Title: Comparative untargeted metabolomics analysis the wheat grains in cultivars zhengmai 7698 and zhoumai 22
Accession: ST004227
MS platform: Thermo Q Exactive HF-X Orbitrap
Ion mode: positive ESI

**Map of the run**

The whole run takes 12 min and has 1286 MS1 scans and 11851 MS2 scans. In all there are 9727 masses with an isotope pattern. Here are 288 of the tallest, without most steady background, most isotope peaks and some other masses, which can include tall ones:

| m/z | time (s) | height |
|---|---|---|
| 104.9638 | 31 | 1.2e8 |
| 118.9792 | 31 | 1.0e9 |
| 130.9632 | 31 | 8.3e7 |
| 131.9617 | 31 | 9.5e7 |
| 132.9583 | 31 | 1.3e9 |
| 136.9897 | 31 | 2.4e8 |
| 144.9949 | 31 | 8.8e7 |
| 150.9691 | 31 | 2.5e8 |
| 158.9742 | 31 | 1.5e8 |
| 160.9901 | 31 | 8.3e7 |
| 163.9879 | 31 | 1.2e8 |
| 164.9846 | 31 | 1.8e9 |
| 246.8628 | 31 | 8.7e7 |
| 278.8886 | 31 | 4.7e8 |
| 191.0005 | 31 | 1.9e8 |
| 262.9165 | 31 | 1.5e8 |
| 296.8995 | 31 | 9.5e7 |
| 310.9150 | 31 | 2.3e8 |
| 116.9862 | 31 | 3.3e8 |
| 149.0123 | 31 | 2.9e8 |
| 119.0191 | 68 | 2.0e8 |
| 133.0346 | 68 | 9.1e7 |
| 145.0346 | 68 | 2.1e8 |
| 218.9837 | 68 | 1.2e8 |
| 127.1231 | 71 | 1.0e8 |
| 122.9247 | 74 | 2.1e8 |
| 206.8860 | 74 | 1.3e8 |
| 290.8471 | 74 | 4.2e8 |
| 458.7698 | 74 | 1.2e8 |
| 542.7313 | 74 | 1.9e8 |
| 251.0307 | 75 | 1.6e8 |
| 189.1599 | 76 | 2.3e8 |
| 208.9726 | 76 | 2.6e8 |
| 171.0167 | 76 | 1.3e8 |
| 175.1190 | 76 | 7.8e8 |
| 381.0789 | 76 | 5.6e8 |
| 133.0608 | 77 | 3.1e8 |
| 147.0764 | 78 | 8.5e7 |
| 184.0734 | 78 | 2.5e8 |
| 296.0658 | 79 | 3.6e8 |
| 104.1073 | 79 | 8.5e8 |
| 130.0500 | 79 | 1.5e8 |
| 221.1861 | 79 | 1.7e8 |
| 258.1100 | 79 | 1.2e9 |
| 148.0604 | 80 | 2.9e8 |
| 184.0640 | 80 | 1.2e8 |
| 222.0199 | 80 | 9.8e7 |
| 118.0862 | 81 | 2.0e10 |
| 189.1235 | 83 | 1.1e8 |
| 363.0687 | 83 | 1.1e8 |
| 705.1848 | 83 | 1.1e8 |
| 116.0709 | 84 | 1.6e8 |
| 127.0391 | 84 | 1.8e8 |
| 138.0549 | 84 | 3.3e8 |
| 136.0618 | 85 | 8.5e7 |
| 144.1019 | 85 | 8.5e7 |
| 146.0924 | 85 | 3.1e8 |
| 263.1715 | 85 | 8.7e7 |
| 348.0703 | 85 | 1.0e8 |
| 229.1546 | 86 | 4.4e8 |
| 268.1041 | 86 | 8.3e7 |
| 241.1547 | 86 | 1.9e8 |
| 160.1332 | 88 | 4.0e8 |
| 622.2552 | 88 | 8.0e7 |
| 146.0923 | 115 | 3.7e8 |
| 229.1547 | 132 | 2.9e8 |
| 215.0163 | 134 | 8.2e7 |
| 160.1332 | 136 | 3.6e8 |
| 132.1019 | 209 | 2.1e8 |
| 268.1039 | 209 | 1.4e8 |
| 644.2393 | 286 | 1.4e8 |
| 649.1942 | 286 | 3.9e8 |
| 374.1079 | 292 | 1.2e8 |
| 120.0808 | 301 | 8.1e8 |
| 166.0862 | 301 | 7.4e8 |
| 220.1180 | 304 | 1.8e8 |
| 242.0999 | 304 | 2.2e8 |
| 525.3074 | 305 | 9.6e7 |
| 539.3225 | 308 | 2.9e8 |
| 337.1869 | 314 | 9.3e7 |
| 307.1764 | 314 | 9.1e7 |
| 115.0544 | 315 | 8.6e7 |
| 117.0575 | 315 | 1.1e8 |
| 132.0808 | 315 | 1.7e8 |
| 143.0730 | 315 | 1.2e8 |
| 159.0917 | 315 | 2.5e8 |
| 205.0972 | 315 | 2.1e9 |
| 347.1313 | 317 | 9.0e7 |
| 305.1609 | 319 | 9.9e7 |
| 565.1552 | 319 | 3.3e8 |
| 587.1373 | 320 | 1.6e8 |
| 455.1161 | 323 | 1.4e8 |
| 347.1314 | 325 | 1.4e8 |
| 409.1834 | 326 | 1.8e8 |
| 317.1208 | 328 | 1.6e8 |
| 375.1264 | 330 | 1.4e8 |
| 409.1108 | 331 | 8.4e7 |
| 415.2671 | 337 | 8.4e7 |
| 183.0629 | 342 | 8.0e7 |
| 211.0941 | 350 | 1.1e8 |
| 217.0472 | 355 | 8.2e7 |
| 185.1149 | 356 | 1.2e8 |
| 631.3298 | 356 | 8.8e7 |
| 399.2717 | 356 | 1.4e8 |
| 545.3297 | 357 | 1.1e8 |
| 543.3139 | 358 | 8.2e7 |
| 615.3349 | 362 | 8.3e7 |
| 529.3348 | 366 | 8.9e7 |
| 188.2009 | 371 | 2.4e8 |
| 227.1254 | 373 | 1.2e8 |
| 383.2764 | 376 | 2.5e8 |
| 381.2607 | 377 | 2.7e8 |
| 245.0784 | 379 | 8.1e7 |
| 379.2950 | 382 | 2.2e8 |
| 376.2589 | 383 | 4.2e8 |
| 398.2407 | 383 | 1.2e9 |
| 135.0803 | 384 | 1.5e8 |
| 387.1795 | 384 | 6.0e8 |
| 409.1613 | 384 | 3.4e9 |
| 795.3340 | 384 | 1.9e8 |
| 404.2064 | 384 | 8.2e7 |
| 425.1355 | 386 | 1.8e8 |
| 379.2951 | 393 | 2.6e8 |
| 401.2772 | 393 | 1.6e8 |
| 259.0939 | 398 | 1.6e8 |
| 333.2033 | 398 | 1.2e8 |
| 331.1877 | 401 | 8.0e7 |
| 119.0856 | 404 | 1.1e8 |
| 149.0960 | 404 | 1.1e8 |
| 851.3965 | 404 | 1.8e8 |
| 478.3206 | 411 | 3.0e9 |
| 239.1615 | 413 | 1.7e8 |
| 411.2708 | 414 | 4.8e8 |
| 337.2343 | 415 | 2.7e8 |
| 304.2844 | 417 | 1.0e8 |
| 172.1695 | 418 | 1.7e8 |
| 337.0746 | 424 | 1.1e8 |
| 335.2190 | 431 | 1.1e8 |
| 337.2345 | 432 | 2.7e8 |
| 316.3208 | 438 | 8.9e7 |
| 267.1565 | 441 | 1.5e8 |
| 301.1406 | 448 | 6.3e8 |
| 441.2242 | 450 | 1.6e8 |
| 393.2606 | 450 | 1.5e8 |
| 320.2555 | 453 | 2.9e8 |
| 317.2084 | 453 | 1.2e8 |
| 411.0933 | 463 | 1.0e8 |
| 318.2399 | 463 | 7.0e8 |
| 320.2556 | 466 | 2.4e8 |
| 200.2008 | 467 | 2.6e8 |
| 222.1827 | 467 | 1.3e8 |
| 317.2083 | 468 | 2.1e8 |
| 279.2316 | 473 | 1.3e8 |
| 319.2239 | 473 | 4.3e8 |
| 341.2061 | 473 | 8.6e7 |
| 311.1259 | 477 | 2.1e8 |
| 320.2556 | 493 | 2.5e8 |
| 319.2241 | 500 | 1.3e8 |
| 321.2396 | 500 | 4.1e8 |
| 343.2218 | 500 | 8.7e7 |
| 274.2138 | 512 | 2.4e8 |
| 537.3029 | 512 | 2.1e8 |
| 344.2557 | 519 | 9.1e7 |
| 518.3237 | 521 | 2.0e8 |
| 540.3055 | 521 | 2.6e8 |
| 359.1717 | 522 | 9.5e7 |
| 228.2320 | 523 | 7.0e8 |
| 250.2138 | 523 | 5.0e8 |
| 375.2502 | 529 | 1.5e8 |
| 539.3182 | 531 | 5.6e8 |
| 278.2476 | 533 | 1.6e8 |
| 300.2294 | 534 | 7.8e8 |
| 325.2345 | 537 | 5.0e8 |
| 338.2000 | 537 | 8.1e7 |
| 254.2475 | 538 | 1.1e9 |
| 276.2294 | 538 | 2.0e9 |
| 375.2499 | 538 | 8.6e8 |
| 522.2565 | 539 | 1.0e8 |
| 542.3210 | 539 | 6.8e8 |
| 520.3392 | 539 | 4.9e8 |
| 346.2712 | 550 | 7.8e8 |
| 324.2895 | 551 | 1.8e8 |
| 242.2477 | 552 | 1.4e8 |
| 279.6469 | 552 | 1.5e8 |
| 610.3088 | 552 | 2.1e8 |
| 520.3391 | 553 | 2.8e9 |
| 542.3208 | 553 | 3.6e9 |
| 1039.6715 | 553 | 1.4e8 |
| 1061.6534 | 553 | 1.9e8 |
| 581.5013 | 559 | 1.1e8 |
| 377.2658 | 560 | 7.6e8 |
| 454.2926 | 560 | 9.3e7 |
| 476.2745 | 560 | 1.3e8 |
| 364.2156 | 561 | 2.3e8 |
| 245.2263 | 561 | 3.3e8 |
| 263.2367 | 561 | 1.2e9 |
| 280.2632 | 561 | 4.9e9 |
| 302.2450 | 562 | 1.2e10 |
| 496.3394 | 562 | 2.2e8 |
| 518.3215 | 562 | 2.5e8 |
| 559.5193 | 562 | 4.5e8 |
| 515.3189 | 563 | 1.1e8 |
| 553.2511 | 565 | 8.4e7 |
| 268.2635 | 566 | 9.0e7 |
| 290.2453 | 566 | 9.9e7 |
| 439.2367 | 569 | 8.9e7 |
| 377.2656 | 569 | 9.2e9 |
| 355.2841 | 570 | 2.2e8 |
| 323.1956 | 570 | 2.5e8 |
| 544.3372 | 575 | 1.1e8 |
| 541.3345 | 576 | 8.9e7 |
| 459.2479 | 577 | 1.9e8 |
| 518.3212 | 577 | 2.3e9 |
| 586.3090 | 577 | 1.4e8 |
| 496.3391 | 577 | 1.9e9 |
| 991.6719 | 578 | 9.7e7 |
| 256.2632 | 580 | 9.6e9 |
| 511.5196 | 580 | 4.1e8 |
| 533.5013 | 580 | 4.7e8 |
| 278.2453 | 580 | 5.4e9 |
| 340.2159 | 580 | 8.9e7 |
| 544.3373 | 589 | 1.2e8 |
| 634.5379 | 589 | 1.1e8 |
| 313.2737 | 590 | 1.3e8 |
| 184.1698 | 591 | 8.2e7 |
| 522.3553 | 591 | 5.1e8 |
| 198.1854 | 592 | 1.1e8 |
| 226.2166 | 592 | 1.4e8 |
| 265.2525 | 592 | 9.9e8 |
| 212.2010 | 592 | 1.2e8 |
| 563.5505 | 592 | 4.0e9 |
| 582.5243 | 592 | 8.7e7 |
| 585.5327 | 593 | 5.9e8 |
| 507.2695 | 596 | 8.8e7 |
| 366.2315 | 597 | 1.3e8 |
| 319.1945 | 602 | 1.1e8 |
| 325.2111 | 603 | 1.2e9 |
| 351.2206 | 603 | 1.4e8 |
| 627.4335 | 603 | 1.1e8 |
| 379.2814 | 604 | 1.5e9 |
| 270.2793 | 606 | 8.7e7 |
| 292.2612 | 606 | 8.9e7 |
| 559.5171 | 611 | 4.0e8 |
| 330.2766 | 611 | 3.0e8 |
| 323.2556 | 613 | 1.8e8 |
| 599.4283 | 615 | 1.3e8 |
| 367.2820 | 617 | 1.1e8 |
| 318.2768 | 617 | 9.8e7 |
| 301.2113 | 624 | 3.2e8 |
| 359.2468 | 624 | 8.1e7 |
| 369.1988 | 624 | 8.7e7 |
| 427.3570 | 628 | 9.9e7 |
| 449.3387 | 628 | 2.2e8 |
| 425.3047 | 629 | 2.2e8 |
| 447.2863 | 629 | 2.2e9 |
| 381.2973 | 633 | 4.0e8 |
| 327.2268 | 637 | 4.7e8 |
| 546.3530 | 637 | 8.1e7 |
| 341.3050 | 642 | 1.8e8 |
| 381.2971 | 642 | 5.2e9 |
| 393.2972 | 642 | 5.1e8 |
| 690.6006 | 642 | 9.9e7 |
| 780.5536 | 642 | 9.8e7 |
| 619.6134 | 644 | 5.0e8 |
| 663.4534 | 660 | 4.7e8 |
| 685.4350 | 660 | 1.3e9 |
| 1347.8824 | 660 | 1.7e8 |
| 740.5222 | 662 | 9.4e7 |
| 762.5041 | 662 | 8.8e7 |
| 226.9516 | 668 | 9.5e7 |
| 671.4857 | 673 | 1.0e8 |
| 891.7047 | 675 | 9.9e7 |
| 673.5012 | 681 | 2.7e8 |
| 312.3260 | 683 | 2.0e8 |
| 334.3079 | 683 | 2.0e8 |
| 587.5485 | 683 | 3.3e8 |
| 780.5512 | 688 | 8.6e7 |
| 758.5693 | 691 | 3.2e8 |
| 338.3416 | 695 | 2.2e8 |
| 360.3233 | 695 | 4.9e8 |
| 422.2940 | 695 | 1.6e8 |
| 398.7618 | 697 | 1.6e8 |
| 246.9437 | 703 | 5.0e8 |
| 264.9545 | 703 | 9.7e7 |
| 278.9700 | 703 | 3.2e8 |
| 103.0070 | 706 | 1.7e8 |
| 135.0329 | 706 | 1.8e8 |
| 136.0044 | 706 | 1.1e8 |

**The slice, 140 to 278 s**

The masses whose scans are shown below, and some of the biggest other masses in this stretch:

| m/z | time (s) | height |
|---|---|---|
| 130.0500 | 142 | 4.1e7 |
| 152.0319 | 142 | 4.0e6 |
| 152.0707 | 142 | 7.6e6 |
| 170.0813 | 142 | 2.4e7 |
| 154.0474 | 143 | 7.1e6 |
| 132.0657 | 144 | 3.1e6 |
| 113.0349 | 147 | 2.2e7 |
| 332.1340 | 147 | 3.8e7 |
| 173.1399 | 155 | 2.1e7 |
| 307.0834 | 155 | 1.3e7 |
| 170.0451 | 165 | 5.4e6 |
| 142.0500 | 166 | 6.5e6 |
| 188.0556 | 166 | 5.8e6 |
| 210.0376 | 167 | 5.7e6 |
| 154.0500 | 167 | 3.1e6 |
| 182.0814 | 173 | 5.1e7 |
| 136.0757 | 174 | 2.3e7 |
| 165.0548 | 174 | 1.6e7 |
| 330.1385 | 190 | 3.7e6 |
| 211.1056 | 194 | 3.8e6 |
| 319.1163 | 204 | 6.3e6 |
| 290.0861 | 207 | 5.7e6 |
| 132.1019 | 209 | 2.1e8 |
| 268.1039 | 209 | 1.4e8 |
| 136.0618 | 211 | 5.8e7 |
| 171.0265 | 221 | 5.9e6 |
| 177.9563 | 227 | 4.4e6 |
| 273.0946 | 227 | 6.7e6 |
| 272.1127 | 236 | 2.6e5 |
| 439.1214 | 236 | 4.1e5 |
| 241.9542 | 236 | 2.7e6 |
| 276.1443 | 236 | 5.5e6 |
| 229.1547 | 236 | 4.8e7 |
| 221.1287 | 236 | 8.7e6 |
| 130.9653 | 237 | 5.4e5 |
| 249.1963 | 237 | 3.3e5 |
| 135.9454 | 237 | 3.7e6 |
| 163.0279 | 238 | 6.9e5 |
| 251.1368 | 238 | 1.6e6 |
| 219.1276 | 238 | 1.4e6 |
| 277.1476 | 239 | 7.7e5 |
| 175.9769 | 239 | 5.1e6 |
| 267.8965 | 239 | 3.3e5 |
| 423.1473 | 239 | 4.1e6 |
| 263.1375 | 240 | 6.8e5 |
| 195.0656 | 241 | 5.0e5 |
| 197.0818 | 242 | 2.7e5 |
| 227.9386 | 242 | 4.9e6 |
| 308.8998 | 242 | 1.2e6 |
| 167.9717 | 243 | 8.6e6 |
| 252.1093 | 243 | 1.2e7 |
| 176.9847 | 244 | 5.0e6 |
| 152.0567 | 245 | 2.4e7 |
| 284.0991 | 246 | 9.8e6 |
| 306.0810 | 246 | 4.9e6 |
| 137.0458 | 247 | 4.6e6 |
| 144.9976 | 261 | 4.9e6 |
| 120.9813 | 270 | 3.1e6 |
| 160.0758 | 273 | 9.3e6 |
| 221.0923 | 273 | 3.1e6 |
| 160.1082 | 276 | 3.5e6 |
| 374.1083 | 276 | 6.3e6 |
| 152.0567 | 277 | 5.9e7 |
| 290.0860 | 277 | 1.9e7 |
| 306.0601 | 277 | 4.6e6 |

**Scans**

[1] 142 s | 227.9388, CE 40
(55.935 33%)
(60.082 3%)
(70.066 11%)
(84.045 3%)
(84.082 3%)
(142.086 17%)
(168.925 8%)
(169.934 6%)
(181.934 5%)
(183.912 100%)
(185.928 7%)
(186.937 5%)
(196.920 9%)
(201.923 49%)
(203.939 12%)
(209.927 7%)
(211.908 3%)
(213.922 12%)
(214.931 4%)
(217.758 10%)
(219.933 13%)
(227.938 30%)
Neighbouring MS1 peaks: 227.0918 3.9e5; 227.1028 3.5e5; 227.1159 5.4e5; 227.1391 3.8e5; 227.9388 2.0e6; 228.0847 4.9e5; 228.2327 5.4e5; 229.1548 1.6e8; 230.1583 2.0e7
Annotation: Reads as inorganic or metal-containing ion. Estimated probability 0.80.

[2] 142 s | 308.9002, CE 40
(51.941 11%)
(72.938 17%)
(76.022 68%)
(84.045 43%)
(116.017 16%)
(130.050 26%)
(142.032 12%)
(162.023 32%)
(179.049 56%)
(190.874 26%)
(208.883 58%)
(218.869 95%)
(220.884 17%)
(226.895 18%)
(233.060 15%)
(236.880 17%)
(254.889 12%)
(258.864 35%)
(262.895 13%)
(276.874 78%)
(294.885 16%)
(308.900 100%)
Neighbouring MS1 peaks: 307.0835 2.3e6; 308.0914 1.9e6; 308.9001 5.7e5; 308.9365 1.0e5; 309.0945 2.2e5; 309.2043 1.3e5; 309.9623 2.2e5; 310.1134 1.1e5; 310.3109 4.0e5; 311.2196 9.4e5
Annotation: Reads as inorganic or metal-containing ion. Estimated probability 0.80.

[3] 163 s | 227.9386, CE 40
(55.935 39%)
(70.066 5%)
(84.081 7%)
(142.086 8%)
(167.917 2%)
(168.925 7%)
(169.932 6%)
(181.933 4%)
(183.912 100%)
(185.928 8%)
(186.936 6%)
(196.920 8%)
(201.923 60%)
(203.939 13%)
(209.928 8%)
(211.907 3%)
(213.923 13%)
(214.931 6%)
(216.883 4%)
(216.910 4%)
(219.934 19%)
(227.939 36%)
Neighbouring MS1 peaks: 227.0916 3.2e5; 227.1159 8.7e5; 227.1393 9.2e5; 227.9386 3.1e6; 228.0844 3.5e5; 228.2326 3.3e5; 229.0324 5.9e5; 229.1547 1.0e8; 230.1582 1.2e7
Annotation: Reads as inorganic or metal-containing ion. Estimated probability 0.80.

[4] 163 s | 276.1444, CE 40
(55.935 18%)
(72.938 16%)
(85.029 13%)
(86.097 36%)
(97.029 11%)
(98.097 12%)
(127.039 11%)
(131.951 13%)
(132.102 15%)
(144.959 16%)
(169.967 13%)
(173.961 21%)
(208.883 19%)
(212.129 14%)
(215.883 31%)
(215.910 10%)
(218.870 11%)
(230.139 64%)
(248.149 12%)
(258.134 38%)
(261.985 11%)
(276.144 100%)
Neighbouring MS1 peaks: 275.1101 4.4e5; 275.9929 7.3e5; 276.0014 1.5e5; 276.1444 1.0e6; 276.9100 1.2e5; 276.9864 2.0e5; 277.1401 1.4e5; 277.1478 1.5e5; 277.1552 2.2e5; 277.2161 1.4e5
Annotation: Composition C12H22NO6+; not identified further. Estimated probability 0.97.
Peak formulas, by exact mass: m/z 85.029 C4H5O2+ | m/z 86.097 C5H12N+ | m/z 97.029 C5H5O2+ | m/z 98.097 C6H12N+ | m/z 127.039 C6H7O3+ | m/z 132.102 C6H14NO2+ | m/z 212.129 C11H18NO3+ | m/z 230.139 C11H20NO4+ | m/z 248.149 C11H22NO5+ | m/z 258.134 C12H20NO5+ | m/z 276.144 C12H22NO6+ precursor

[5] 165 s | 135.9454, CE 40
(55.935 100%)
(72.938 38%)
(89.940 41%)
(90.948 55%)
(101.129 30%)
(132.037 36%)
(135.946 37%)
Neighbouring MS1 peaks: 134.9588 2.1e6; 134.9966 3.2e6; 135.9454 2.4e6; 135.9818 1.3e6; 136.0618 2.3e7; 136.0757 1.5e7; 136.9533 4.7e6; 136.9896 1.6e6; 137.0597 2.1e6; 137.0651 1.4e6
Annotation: Reads as inorganic or metal-containing ion. Estimated probability 0.80. The spectrum may be mixed.

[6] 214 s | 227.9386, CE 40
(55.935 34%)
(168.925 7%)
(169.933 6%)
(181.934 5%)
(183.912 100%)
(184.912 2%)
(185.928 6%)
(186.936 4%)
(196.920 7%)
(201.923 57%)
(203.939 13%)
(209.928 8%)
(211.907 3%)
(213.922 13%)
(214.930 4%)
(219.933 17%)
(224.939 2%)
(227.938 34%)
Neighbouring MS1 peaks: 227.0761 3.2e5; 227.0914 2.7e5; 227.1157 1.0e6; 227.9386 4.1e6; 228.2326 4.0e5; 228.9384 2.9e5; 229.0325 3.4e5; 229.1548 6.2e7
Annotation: Reads as inorganic or metal-containing ion. Estimated probability 0.80.

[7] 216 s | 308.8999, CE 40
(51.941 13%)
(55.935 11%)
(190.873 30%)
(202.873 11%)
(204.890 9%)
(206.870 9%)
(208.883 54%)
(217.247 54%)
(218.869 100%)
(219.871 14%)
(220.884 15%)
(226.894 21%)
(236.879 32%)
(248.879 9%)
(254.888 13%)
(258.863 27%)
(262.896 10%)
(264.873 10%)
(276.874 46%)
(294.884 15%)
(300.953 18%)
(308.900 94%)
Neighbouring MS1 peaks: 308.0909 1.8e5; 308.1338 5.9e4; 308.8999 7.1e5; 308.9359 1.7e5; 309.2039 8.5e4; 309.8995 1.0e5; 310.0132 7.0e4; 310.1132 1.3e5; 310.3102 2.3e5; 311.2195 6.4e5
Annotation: Reads as inorganic or metal-containing ion. Estimated probability 0.80.

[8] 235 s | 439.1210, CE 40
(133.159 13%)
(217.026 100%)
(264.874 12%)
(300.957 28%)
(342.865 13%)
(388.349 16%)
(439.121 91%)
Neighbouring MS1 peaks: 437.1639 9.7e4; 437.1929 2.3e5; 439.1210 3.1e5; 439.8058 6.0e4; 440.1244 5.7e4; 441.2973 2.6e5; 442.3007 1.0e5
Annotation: Candidate ion formulas, none certain: C13H28O14P+, score 0.08. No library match.

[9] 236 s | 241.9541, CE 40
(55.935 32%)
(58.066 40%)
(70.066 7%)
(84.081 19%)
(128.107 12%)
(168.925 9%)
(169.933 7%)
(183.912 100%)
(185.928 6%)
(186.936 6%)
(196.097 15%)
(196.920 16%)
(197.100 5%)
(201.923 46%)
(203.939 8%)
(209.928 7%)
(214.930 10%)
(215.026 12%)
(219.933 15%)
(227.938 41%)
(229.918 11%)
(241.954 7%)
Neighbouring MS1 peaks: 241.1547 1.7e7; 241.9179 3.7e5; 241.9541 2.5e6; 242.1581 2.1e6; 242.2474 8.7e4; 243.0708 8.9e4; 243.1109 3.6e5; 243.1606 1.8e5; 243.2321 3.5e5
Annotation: Likely iron adduct ion: FeC4H10O6S+. Estimated probability 0.90. The spectrum may be mixed.

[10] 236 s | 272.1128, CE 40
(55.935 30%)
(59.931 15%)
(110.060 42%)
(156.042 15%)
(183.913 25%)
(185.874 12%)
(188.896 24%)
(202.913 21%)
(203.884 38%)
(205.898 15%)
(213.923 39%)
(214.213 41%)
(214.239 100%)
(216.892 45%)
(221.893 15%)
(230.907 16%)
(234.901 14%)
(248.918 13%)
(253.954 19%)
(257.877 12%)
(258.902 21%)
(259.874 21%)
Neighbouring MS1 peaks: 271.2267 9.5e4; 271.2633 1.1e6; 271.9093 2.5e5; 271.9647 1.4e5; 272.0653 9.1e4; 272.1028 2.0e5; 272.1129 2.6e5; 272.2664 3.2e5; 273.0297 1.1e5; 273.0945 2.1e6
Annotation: Neutral losses: C6H10O5 to 110.060. Low-mass fragments fit 110.060 C6H8NO+. Formula: undetermined. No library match. The spectrum may be mixed.

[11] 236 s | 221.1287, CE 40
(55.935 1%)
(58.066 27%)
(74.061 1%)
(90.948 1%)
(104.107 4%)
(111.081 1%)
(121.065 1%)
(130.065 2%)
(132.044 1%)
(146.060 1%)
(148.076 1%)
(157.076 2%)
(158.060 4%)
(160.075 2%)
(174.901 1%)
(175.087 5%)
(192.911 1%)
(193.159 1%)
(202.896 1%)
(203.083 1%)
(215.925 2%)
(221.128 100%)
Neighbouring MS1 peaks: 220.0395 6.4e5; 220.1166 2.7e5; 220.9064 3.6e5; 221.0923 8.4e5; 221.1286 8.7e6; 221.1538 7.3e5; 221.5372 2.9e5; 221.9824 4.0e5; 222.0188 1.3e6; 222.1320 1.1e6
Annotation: Ion C12H17N2O2+, likely [M+H]+ of C12H16N2O2; structure open. Estimated probability 0.77.
Chance of each structure for C12H16N2O2 [M+H]+: O=c1cccc2n1CC1CC2CN(CO)C1 (46%) | C[N+]1([O-])CC2CC(C1)c1cccc(=O)n1C2 (3%) | something else (51%)
Peak formulas, by exact mass: m/z 58.066 C3H8N+ | m/z 74.061 C3H8NO+ | m/z 130.065 C9H8N+ | m/z 132.044 C8H6NO+ | m/z 148.076 C9H10NO+ | m/z 157.076 C10H9N2+ | m/z 158.060 C10H8NO+ | m/z 160.075 C10H10NO+ | m/z 175.087 C10H11N2O+ | m/z 221.128 C12H17N2O2+ precursor

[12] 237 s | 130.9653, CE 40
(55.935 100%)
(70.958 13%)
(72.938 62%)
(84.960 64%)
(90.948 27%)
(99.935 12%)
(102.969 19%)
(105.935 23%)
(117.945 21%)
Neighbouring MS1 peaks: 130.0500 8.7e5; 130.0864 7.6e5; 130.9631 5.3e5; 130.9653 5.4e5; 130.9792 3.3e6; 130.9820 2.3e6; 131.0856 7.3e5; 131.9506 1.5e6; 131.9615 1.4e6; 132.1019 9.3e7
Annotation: Reads as inorganic or metal-containing ion. Estimated probability 0.80. The spectrum may be mixed.

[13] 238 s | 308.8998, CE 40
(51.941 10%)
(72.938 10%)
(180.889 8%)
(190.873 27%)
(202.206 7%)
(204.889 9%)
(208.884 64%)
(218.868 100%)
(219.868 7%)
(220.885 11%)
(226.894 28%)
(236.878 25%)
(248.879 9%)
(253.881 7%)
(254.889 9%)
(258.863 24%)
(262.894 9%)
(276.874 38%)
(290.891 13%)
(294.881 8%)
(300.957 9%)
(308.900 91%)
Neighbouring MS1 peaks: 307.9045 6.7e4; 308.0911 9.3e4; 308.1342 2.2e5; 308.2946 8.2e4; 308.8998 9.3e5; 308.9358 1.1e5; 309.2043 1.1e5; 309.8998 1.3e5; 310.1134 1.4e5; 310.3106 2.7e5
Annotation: Reads as inorganic or metal-containing ion. Estimated probability 0.80.

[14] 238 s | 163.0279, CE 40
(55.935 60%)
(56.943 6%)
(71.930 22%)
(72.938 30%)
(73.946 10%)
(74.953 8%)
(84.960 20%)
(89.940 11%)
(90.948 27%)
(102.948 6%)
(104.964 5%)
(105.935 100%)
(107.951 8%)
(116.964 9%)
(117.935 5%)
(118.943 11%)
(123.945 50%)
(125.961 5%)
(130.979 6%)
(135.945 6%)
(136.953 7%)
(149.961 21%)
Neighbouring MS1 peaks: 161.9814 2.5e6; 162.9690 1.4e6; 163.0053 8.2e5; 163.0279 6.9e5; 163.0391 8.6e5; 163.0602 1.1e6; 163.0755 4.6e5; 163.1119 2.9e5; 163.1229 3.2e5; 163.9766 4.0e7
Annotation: Reads as inorganic or metal-containing ion. Estimated probability 0.80. The spectrum may be mixed.

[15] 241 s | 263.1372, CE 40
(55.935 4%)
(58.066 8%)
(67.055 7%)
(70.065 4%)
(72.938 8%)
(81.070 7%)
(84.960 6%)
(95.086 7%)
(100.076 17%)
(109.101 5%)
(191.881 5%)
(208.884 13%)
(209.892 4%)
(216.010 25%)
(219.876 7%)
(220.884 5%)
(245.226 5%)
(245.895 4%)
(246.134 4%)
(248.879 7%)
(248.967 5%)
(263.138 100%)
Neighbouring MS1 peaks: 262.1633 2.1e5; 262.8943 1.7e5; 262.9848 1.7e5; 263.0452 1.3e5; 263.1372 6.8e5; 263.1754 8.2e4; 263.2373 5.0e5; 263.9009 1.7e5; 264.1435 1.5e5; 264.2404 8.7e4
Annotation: Low-mass fragments fit 109.101 C8H13+, 100.076 C5H10NO+, 95.086 C7H11+, 81.070 C6H9+, 70.065 C4H8N+, 67.055 C5H7+, 58.066 C3H8N+. Formula: undetermined. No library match. The spectrum may be mixed.

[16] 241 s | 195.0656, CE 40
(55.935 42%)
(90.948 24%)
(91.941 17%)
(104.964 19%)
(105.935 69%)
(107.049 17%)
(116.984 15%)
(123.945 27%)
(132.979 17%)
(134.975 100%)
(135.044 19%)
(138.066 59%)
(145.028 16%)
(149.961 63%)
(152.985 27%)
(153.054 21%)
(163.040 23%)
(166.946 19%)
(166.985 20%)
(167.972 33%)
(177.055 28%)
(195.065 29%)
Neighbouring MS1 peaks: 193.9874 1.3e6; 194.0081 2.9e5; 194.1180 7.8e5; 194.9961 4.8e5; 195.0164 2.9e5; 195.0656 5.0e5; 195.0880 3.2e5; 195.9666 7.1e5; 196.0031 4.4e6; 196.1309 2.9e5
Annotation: Tentative composition C10H11O4+. This ion alone may not settle the call. Some main peaks are unassigned, so the spectrum may be mixed. The spectrum may be mixed.

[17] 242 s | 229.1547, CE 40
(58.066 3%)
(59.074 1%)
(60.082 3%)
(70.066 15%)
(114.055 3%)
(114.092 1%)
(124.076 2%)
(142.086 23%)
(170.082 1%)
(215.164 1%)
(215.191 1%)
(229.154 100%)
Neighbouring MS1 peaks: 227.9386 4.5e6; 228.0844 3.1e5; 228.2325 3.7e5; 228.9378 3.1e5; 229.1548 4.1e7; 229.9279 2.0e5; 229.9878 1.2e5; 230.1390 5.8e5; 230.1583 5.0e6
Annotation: Likely Tmap, CC(C(=O)N1CCCC1C(=O)[O-])[N+](C)(C)C (C11H21N2O3, [M]+). Estimated probability 0.70. Likely class: Carboxylic acids and derivatives.
Chance of each structure for C11H20N2O3 [M]+: Tmap, CC(C(=O)N1CCCC1C(=O)[O-])[N+](C)(C)C (70%) | something else (30%)
Peak formulas, by exact mass: m/z 58.066 C3H8N+ | m/z 60.082 C3H10N+ protonated trimethylamine | m/z 70.066 C4H8N+ pyrrolinium (proline/pyrrolidine immonium) | m/z 114.055 C5H8NO2+ | m/z 114.092 C6H12NO+ | m/z 124.076 C7H10NO+ | m/z 142.086 C7H12NO2+ | m/z 170.082 C8H12NO3+ | m/z 229.154 C11H21N2O3+ precursor

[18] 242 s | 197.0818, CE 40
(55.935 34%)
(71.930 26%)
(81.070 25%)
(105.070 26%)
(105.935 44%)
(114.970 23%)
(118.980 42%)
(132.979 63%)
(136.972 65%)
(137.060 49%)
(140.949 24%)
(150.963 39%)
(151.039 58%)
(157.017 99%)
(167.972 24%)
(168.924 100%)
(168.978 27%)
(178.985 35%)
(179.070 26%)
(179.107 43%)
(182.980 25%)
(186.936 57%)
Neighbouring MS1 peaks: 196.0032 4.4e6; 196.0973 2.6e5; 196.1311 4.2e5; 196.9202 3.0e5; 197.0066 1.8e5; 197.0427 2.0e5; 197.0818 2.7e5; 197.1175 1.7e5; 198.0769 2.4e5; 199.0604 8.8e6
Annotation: Low-mass fragments fit 105.070 C8H9+, 81.070 C6H9+. Formula: undetermined. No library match. The spectrum may be mixed.

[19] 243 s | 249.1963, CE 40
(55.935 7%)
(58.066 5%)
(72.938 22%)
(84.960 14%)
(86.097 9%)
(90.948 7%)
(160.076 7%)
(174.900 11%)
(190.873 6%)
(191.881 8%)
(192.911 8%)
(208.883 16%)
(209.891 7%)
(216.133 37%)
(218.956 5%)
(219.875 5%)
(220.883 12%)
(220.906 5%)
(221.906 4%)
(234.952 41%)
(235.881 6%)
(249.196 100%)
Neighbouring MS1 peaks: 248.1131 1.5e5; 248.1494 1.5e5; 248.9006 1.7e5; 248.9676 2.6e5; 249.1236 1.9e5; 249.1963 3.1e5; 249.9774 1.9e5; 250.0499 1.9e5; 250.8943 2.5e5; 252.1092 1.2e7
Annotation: Reads as inorganic or metal-containing ion. Estimated probability 0.80. The spectrum may be mixed.

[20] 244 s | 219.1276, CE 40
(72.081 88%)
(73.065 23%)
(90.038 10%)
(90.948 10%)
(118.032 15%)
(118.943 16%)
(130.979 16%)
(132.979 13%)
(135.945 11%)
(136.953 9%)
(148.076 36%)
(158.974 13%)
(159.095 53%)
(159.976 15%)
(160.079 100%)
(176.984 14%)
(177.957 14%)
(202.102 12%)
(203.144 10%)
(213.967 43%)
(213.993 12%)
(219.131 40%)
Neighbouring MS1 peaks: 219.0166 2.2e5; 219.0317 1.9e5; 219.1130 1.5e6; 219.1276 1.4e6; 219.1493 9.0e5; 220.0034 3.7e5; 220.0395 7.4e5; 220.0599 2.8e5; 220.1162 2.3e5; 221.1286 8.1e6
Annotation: Tentative composition C8H19N4OS+. This spectrum alone may not be enough to confirm it. Estimated probability 0.75. The spectrum may be mixed.
Peak formulas, by exact mass: m/z 72.081 C4H10N+ | m/z 73.065 C4H9O+ | m/z 90.038 C3H8NS+ | m/z 118.032 C4H8NOS+ | m/z 159.095 C7H15N2S+ | m/z 160.079 C7H14NOS+ | m/z 202.102 C8H16N3OS+

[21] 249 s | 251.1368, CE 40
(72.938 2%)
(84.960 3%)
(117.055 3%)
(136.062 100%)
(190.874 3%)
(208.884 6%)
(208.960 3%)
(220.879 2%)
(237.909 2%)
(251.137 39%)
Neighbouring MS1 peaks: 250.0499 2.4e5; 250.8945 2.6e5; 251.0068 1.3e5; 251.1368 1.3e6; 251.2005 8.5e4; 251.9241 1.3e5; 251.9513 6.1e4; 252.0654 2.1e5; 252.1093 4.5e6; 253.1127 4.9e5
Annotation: Composition C11H20N2NaO3+; not identified further. This ion alone may not settle the call. Estimated probability 0.97.

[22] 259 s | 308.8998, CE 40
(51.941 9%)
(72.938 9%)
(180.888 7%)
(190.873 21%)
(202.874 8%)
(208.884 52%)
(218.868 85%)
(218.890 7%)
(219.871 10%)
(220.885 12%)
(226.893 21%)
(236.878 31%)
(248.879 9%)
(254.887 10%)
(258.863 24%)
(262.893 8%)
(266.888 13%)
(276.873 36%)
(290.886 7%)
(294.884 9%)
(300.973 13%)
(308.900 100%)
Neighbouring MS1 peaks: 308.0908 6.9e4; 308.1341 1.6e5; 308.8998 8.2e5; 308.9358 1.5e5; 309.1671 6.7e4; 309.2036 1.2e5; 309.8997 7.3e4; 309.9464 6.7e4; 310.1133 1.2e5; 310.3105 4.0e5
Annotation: Reads as inorganic or metal-containing ion. Estimated probability 0.80.

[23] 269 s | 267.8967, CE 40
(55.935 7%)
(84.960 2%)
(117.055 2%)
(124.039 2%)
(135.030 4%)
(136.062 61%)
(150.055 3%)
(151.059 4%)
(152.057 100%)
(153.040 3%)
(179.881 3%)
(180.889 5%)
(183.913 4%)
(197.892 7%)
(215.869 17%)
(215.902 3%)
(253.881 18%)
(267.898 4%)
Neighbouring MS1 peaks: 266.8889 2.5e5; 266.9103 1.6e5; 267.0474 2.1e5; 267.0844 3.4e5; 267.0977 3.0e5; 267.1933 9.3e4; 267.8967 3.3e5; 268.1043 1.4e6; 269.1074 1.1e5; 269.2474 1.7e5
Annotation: Reads as inorganic or metal-containing ion. This scan alone may not settle the call. Estimated probability 0.78. The spectrum may be mixed.

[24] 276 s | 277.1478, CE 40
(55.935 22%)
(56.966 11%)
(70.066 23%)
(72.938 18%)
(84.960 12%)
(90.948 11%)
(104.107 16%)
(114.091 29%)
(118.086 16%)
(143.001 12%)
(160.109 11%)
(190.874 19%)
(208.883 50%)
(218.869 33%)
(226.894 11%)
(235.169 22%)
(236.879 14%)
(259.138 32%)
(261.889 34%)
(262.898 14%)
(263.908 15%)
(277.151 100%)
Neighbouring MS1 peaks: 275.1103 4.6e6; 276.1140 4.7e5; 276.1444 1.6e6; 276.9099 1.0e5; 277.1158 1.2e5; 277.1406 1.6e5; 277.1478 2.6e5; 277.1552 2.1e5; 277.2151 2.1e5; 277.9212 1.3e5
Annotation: Neutral losses: H2O to 259.138. Low-mass fragments fit 118.086 C5H12NO2+, 70.066 C4H8N+. Formula: undetermined. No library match. The spectrum may be mixed.

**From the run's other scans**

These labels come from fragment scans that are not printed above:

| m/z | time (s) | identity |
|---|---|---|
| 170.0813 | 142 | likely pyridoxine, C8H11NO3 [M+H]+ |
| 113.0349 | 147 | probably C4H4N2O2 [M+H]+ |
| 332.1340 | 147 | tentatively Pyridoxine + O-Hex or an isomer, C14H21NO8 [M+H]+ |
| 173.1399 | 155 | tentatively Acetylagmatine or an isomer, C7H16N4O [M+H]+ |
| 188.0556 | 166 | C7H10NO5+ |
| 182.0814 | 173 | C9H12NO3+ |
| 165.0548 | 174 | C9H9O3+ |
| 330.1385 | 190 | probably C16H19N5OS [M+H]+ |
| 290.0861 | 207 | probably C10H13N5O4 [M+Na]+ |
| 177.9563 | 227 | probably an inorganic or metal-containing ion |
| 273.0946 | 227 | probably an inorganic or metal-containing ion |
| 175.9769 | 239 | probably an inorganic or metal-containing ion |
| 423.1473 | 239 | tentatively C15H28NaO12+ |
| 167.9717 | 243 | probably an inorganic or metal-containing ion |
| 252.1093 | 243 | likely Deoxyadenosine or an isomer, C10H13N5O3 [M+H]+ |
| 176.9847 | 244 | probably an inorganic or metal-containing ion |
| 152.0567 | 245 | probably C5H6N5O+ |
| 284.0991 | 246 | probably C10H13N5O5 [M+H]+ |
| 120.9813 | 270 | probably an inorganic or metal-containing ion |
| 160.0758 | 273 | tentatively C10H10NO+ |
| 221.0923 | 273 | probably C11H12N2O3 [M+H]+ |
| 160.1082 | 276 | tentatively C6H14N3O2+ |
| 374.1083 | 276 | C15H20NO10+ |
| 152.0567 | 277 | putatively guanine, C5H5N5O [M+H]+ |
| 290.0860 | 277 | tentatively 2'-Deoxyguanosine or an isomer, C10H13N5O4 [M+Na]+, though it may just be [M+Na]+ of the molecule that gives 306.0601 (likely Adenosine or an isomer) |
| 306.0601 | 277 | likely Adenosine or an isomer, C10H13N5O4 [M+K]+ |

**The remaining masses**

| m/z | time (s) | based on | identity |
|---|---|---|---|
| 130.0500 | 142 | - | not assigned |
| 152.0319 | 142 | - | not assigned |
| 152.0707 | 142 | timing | probably [M+H-H2O]+ of the molecule that gives 170.0813 (likely pyridoxine) |
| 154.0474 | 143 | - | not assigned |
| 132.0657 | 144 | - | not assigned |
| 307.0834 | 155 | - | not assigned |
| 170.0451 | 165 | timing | probably [M+H-H2O]+ of the molecule that gives 188.0556 (C7H9NO5) |
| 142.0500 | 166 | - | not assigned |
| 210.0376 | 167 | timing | probably [M+Na]+ of the molecule that gives 188.0556 (C7H9NO5) |
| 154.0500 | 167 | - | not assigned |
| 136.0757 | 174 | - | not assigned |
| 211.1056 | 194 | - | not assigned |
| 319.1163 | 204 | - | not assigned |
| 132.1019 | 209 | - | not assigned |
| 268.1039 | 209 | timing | probably [M+H]+ of the molecule that gives 290.0861 (C10H13N5O4) |
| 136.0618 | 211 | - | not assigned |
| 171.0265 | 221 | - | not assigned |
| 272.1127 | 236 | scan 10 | not assigned |
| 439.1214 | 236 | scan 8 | not assigned |
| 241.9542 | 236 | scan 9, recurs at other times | probably an iron adduct ion (perhaps background, or a peak's tail) |
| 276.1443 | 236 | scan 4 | C12H22NO6+ |
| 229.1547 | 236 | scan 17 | likely Tmap, C11H21N2O3 [M]+ |
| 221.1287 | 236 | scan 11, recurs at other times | probably C12H16N2O2 [M+H]+ (perhaps background, or a peak's tail) |
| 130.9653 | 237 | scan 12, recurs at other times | probably an inorganic or metal-containing ion (perhaps background, or a peak's tail) |
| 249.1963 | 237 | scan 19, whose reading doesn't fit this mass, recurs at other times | not assigned (perhaps background, or a peak's tail) |
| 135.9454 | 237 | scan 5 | probably an inorganic or metal-containing ion |
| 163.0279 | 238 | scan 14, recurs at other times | probably an inorganic or metal-containing ion (perhaps background, or a peak's tail) |
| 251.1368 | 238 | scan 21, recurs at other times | probably C11H20N2NaO3+ (perhaps background, or a peak's tail) |
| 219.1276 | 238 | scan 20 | tentatively C8H19N4OS+ (the spectrum may be mixed) |
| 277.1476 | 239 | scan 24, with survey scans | probably an isotope peak of 276.1443 |
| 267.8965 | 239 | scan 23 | probably an inorganic or metal-containing ion |
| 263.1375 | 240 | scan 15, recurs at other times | not assigned (perhaps background, or a peak's tail) |
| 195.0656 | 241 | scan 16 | tentatively C10H11O4+ (the spectrum may be mixed) |
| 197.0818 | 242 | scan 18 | not assigned |
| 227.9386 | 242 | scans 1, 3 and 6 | probably an inorganic or metal-containing ion |
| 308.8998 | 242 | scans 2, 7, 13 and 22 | probably an inorganic or metal-containing ion |
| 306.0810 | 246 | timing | probably [M+Na]+ of the molecule that gives 284.0991 (C10H13N5O5) |
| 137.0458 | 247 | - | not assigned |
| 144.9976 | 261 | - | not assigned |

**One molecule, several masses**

- At 142 s, 2 masses probably come from one molecule, likely pyridoxine (C8H11NO3): 170.0813 [M+H]+ and 152.0707 [M+H-H2O]+.
- At 166 s, 3 masses probably come from one molecule, C7H9NO5: 188.0556 [M+H]+, 210.0376 [M+Na]+ and 170.0451 [M+H-H2O]+.
- At 207 s, 2 masses probably come from one molecule, C10H13N5O4: 290.0861 [M+Na]+ and 268.1039 [M+H]+.
- At 246 s, 2 masses probably come from one molecule, C10H13N5O5: 284.0991 [M+H]+ and 306.0810 [M+Na]+.